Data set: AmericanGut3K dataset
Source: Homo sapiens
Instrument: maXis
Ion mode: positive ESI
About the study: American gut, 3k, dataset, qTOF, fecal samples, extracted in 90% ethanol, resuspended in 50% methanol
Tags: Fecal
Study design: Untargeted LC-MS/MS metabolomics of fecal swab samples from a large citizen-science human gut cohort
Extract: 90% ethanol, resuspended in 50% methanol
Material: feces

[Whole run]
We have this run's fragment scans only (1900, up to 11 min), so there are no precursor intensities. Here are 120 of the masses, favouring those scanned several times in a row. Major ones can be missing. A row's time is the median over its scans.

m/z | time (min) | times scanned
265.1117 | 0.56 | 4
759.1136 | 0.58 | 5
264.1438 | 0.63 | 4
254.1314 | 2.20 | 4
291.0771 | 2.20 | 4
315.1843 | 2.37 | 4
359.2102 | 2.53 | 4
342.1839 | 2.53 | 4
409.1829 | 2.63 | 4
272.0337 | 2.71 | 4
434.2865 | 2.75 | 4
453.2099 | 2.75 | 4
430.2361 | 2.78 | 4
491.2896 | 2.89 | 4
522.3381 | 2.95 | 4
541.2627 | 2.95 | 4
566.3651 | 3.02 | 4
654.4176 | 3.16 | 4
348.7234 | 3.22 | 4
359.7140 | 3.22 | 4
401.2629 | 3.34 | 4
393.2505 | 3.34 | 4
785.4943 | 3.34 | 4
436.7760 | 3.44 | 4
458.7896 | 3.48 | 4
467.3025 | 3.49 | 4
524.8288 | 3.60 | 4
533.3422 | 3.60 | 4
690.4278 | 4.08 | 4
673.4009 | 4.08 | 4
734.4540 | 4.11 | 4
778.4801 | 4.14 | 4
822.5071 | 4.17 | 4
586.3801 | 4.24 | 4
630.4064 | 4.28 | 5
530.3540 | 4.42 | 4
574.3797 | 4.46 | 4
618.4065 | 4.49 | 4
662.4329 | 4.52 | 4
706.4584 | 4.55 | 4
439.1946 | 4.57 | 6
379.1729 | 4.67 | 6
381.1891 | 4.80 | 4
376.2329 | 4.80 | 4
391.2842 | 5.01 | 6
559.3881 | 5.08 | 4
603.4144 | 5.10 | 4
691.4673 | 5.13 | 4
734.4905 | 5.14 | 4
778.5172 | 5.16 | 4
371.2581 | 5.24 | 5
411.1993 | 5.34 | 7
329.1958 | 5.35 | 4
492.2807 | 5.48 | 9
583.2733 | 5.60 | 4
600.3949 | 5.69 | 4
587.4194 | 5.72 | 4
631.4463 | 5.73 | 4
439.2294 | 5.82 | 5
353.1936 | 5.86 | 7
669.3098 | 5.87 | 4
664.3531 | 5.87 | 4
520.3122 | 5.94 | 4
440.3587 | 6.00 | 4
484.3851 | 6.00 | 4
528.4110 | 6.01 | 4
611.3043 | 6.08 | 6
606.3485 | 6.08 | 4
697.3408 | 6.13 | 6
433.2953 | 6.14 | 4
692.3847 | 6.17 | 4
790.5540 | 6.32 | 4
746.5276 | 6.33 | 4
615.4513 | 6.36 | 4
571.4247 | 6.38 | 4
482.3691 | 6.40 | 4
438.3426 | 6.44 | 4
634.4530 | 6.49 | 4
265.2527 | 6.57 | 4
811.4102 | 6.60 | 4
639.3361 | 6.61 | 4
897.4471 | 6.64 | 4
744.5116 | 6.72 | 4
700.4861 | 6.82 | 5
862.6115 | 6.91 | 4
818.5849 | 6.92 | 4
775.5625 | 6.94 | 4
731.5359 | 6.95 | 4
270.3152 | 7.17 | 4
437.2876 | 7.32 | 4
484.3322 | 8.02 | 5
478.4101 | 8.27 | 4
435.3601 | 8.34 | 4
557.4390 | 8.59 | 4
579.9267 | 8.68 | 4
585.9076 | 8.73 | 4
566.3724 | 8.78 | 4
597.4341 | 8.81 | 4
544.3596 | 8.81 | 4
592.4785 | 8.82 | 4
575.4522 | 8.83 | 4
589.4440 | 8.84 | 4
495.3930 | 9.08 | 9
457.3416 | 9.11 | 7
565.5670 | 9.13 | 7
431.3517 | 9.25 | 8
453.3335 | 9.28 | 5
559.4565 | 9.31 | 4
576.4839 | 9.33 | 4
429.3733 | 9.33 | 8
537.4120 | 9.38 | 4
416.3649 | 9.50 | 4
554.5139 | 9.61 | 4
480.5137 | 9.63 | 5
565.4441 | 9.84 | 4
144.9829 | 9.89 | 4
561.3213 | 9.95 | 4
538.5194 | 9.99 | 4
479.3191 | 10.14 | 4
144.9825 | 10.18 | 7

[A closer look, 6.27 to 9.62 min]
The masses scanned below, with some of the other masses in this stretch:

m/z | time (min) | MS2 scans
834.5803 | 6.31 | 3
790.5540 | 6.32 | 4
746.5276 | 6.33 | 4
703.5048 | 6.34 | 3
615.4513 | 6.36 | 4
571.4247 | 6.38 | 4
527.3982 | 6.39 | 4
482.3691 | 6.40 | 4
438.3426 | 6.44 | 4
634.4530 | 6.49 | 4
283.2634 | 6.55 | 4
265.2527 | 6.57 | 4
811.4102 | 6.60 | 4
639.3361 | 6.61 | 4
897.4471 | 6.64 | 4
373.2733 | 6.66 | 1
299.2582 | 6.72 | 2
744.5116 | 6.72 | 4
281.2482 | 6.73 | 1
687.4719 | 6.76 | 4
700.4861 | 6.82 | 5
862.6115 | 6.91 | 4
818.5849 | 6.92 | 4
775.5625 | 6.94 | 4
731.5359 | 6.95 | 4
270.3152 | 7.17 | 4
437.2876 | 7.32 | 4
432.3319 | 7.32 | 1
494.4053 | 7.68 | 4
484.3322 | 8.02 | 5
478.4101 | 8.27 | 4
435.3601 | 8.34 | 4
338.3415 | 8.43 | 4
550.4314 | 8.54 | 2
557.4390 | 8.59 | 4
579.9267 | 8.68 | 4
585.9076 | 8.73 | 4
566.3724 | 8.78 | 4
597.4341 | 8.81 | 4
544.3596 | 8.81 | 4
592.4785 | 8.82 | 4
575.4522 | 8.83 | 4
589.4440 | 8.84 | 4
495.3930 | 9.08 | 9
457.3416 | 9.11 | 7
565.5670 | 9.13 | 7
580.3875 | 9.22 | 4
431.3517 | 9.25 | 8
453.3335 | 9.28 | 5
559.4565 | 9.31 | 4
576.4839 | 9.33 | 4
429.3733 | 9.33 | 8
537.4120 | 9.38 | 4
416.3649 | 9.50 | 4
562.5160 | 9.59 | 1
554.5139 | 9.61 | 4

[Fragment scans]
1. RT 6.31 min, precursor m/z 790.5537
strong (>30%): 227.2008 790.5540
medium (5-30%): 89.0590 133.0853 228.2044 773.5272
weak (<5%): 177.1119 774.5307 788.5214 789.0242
Peaks explained: 227.2008 C14H27O2+, 133.0853 C6H13O3+. [M+NH4]+ of C38H76O15; probably CCCCCCCCCCCC(=O)OCCOCCOCCOCCOCCOCCOCCOCCOCCOCCOCCOCCOCCO or a near isomer. Confidence 0.74. Class: Fatty Acyls.

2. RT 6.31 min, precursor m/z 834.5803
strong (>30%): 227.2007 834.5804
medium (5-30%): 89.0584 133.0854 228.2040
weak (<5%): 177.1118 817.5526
[M+NH4]+ of C40H80O16; probably CCCCCCCCCCCC(=O)OCCOCCOCCOCCOCCOCCOCCOCCOCCOCCOCCOCCOCCOCCO or a near isomer. Confidence 0.76. Class: Fatty Acyls.

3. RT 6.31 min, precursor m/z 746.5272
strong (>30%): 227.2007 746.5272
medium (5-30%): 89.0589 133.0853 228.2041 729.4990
Assigned ions: 227.2007 C14H27O2+, 133.0853 C6H13O3+. [M+NH4]+ of C36H72O14; probably CCCCCCCCCCCC(=O)OCCOCCOCCOCCOCCOCCOCCOCCOCCOCCOCCOCCO or a near isomer. Confidence 0.72. Class: Fatty Acyls.

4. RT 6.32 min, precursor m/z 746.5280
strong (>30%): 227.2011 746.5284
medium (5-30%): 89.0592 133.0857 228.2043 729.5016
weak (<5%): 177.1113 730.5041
Losses from the precursor: NH3 to 729.5016. Fragment formulas: 729.5016 C36H73O14+, 227.2011 C14H27O2+, 133.0857 C6H13O3+. [M+NH4]+ of C36H72O14; probably CCCCCCCCCCCC(=O)OCCOCCOCCOCCOCCOCCOCCOCCOCCOCCOCCOCCO or a near isomer. Confidence 0.72. Class: Fatty Acyls.

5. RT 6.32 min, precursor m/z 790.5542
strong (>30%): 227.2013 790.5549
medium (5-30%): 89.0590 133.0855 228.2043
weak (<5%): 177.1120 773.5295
[M+NH4]+ of C38H76O15; probably CCCCCCCCCCCC(=O)OCCOCCOCCOCCOCCOCCOCCOCCOCCOCCOCCOCCOCCO or a near isomer. Confidence 0.74. Class: Fatty Acyls.

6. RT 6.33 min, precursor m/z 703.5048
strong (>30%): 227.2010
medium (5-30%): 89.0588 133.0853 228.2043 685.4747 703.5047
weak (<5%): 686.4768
Best ion formula, uncertain: C34H72NO13+. The selected precursor is its M+1 isotope peak. Confidence 0.64.

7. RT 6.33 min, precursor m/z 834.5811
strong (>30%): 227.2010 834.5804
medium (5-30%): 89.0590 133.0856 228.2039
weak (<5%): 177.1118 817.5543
[M+NH4]+ of C40H80O16; probably CCCCCCCCCCCC(=O)OCCOCCOCCOCCOCCOCCOCCOCCOCCOCCOCCOCCOCCOCCO or a near isomer. Confidence 0.76. Class: Fatty Acyls.

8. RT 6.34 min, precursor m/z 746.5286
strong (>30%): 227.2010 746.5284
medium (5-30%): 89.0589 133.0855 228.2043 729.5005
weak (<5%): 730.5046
Losses from the precursor: NH3 to 729.5005. Fragments: 729.5005 C36H73O14+, 227.2010 C14H27O2+, 133.0855 C6H13O3+, 89.0589 C4H9O2+. [M+NH4]+ of C36H72O14; probably CCCCCCCCCCCC(=O)OCCOCCOCCOCCOCCOCCOCCOCCOCCOCCOCCOCCO or a near isomer. Confidence 0.72. Class: Fatty Acyls.

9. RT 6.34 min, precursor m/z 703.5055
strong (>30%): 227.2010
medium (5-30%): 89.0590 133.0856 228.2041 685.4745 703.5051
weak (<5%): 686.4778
Best ion formula, uncertain: C34H72NO13+. The selected precursor is its M+1 isotope peak. Confidence 0.52.

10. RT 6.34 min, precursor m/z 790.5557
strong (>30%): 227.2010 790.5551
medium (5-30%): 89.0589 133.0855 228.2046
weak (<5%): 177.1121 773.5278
[M+NH4]+ of C38H76O15; probably CCCCCCCCCCCC(=O)OCCOCCOCCOCCOCCOCCOCCOCCOCCOCCOCCOCCOCCO or a near isomer. Confidence 0.74. Class: Fatty Acyls.

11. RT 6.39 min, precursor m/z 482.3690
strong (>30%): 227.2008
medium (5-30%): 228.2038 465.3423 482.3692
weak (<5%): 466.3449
Losses from the precursor: NH3 to 465.3423. Assigned product ions: 465.3423 C24H49O8+, 227.2008 C14H27O2+. [M+NH4]+ of C24H48O8; probably CCCCCCCCCCCC(=O)OCCOCCOCCOCCOCCOCCO or a near isomer. Confidence 0.77. Class: Fatty Acyls.

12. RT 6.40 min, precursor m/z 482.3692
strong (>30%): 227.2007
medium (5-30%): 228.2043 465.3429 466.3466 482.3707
Losses from the precursor: NH3 to 465.3429. Assigned ions: 465.3429 C24H49O8+, 227.2007 C14H27O2+. [M+NH4]+ of C24H48O8; probably CCCCCCCCCCCC(=O)OCCOCCOCCOCCOCCOCCO or a near isomer. Confidence 0.77. Class: Fatty Acyls.

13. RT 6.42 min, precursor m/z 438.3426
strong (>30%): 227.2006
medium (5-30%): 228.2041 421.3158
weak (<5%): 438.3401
Losses from the precursor: NH3 to 421.3158. Assigned ions: 421.3158 C22H45O7+, 227.2006 C14H27O2+. [M+NH4]+ of C22H44O7; probably CCCCCCCCCCCC(=O)OCCOCCOCCOCCOCCO or a near isomer. Confidence 0.75. Class: Fatty Acyls.

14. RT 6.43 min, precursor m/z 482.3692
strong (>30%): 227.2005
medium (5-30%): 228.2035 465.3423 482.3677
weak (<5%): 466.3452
Losses from the precursor: NH3 to 465.3423. [M+NH4]+ of C24H48O8; probably CCCCCCCCCCCC(=O)OCCOCCOCCOCCOCCOCCO or a near isomer. Confidence 0.77. Class: Fatty Acyls.

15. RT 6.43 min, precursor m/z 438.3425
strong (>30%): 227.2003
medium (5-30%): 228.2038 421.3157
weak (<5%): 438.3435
Losses from the precursor: NH3 to 421.3157. Peaks explained: 421.3157 C22H45O7+, 227.2003 C14H27O2+. [M+NH4]+ of C22H44O7; probably CCCCCCCCCCCC(=O)OCCOCCOCCOCCOCCO or a near isomer. Confidence 0.75. Class: Fatty Acyls.

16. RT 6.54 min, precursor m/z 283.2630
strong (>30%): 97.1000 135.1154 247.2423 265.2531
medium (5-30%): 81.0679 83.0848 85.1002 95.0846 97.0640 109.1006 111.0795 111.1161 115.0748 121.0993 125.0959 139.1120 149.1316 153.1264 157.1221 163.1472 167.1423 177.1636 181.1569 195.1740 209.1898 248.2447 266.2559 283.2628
Fragment formulas: 265.2531 C18H33O+, 247.2423 C18H31+, 149.1316 C11H17+, 97.1000 C7H13+, 85.1002 C6H13+, 83.0848 C6H11+. The ion is C18H35O2+. Confidence 1.00.

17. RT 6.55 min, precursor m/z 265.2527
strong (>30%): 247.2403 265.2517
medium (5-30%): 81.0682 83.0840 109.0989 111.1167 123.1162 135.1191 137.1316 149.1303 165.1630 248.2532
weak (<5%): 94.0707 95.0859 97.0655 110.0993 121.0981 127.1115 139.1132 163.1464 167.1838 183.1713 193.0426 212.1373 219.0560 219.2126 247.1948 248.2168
Fragment formulas: 247.2403 C18H31+, 165.1630 C12H21+, 137.1316 C10H17+, 127.1115 C8H15O+, 123.1162 C9H15+, 111.1167 C8H15+. The ion is C18H33O+. Confidence 1.00.

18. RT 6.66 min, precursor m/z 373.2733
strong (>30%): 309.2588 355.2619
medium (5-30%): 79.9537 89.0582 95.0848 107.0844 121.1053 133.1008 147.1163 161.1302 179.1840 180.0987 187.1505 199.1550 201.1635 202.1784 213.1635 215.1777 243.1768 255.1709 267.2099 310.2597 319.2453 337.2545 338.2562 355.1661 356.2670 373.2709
Fragments: 355.2619 C24H35O2+, 309.2588 C23H33+, 215.1777 C16H23+, 133.1008 C10H13+, 107.0844 C8H11+, 95.0848 C7H11+. The ion is C24H37O3+. Confidence 1.00. Class: Steroids and steroid derivatives.

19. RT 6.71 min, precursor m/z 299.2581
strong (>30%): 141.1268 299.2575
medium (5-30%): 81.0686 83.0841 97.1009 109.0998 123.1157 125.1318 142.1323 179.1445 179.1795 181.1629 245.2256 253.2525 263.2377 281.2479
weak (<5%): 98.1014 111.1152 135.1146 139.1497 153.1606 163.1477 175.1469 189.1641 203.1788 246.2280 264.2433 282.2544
Fragment formulas: 281.2479 C18H33O2+, 141.1268 C9H17O+. The ion is C18H35O3+. Confidence 1.00.

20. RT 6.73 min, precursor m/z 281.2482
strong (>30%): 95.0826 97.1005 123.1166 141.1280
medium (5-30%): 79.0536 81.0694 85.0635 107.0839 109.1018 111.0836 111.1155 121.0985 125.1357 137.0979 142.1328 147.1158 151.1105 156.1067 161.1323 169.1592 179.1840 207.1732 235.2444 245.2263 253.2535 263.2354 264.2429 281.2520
Assigned product ions: 263.2354 C18H31O+, 245.2263 C18H29+, 147.1158 C11H15+, 141.1280 C9H17O+, 123.1166 C9H15+, 97.1005 C7H13+. The ion is C18H33O2+. Confidence 1.00.

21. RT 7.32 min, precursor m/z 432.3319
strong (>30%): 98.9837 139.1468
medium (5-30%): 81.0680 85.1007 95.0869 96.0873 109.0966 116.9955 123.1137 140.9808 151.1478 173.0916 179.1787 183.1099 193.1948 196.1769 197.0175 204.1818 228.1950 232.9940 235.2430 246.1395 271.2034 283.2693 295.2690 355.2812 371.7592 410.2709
Low-mass fragments fit 173.0916 C7H13N2O3+, 151.1478 C11H19+, 85.1007 C6H13+. No formula scored well. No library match.

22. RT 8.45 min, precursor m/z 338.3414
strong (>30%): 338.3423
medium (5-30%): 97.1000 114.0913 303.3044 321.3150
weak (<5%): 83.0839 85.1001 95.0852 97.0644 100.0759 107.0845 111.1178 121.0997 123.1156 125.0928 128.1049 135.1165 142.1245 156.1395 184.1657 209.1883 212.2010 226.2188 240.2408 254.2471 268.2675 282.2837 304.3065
Assigned ions: 321.3150 C22H41O+, 303.3044 C22H39+, 114.0913 C6H12NO+, 97.1000 C7H13+. Ion C22H44NO+, likely [M+H]+ of C22H43NO; structure open. Confidence 0.97. Class: Fatty Acyls.

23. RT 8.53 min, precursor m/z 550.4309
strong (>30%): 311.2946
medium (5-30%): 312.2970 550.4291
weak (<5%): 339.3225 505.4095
The ion is C29H60NO8+. Another ion of the same compound would help confirm this. Confidence 0.93.

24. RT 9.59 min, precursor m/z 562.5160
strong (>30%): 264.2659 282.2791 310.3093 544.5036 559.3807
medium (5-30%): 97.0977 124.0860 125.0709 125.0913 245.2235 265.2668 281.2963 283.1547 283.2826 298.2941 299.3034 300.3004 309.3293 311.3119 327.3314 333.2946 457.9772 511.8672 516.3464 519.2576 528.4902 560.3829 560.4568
Peaks explained: 310.3093 C20H40NO+, 282.2791 C18H36NO+. Lipid: Cer 18:1;O2/18:2 (C36H67NO3, [M+H]+).

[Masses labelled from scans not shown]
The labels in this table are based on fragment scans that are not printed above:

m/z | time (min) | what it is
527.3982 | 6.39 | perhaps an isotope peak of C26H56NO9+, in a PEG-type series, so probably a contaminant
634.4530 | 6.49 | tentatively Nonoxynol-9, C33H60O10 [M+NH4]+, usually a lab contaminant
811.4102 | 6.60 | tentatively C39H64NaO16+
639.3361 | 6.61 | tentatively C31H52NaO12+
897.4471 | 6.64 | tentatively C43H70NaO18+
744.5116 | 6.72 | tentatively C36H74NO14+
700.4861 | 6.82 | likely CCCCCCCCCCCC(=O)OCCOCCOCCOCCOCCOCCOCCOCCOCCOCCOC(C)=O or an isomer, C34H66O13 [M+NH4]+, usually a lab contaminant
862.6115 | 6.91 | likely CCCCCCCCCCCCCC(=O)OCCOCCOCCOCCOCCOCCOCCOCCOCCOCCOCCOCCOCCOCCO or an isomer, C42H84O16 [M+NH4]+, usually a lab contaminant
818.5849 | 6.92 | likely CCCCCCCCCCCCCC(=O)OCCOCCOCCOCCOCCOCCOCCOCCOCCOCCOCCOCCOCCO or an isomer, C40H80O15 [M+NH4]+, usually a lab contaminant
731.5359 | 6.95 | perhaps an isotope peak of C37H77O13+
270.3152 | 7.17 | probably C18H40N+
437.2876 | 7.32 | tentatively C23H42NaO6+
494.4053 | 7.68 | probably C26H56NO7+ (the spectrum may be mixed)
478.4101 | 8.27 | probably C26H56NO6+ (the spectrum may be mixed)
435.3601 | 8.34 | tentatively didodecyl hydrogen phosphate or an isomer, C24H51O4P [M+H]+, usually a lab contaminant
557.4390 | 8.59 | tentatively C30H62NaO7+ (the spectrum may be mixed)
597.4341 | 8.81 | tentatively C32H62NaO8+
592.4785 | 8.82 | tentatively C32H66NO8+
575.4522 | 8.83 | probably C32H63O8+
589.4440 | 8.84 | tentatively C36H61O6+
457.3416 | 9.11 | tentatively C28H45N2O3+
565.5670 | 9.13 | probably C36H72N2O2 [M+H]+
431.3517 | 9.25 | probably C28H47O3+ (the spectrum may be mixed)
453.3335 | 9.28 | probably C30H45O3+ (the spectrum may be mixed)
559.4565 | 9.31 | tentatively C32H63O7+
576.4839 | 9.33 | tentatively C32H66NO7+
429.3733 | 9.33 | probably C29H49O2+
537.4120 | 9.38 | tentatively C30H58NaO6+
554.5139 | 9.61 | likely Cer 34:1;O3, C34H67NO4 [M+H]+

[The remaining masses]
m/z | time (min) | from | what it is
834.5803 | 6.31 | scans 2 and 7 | likely CCCCCCCCCCCC(=O)OCCOCCOCCOCCOCCOCCOCCOCCOCCOCCOCCOCCOCCOCCO or an isomer, C40H80O16 [M+NH4]+, usually a lab contaminant
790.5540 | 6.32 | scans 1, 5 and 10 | likely CCCCCCCCCCCC(=O)OCCOCCOCCOCCOCCOCCOCCOCCOCCOCCOCCOCCOCCO or an isomer, C38H76O15 [M+NH4]+, usually a lab contaminant
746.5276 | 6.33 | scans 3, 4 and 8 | likely CCCCCCCCCCCC(=O)OCCOCCOCCOCCOCCOCCOCCOCCOCCOCCOCCOCCO or an isomer, C36H72O14 [M+NH4]+, usually a lab contaminant
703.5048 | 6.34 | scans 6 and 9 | perhaps an isotope peak of C34H72NO13+, in a PEG-type series, so probably a contaminant
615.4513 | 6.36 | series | probably a PEG-type polymer or detergent, one of a series with steps of C2H4O
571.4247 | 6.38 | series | probably a PEG-type polymer or detergent, one of a series with steps of C2H4O
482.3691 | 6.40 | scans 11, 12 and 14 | likely CCCCCCCCCCCC(=O)OCCOCCOCCOCCOCCOCCO or an isomer, C24H48O8 [M+NH4]+, usually a lab contaminant
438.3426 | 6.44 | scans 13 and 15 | likely CCCCCCCCCCCC(=O)OCCOCCOCCOCCOCCO or an isomer, C22H44O7 [M+NH4]+, usually a lab contaminant
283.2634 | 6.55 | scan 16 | C18H35O2+
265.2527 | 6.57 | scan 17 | C18H33O+
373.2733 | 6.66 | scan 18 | C24H37O3+
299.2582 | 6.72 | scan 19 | C18H35O3+
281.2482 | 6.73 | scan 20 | C18H33O2+
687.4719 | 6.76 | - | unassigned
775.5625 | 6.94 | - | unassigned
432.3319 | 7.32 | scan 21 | unassigned
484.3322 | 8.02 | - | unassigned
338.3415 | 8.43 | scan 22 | probably C22H43NO [M+H]+
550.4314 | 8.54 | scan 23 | probably C29H60NO8+
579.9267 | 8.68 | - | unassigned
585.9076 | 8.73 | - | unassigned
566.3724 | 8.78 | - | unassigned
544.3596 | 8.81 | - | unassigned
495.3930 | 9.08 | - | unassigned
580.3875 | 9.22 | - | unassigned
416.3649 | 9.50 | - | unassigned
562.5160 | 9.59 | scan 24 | Cer 18:1;O2/18:2, C36H67NO3 [M+H]+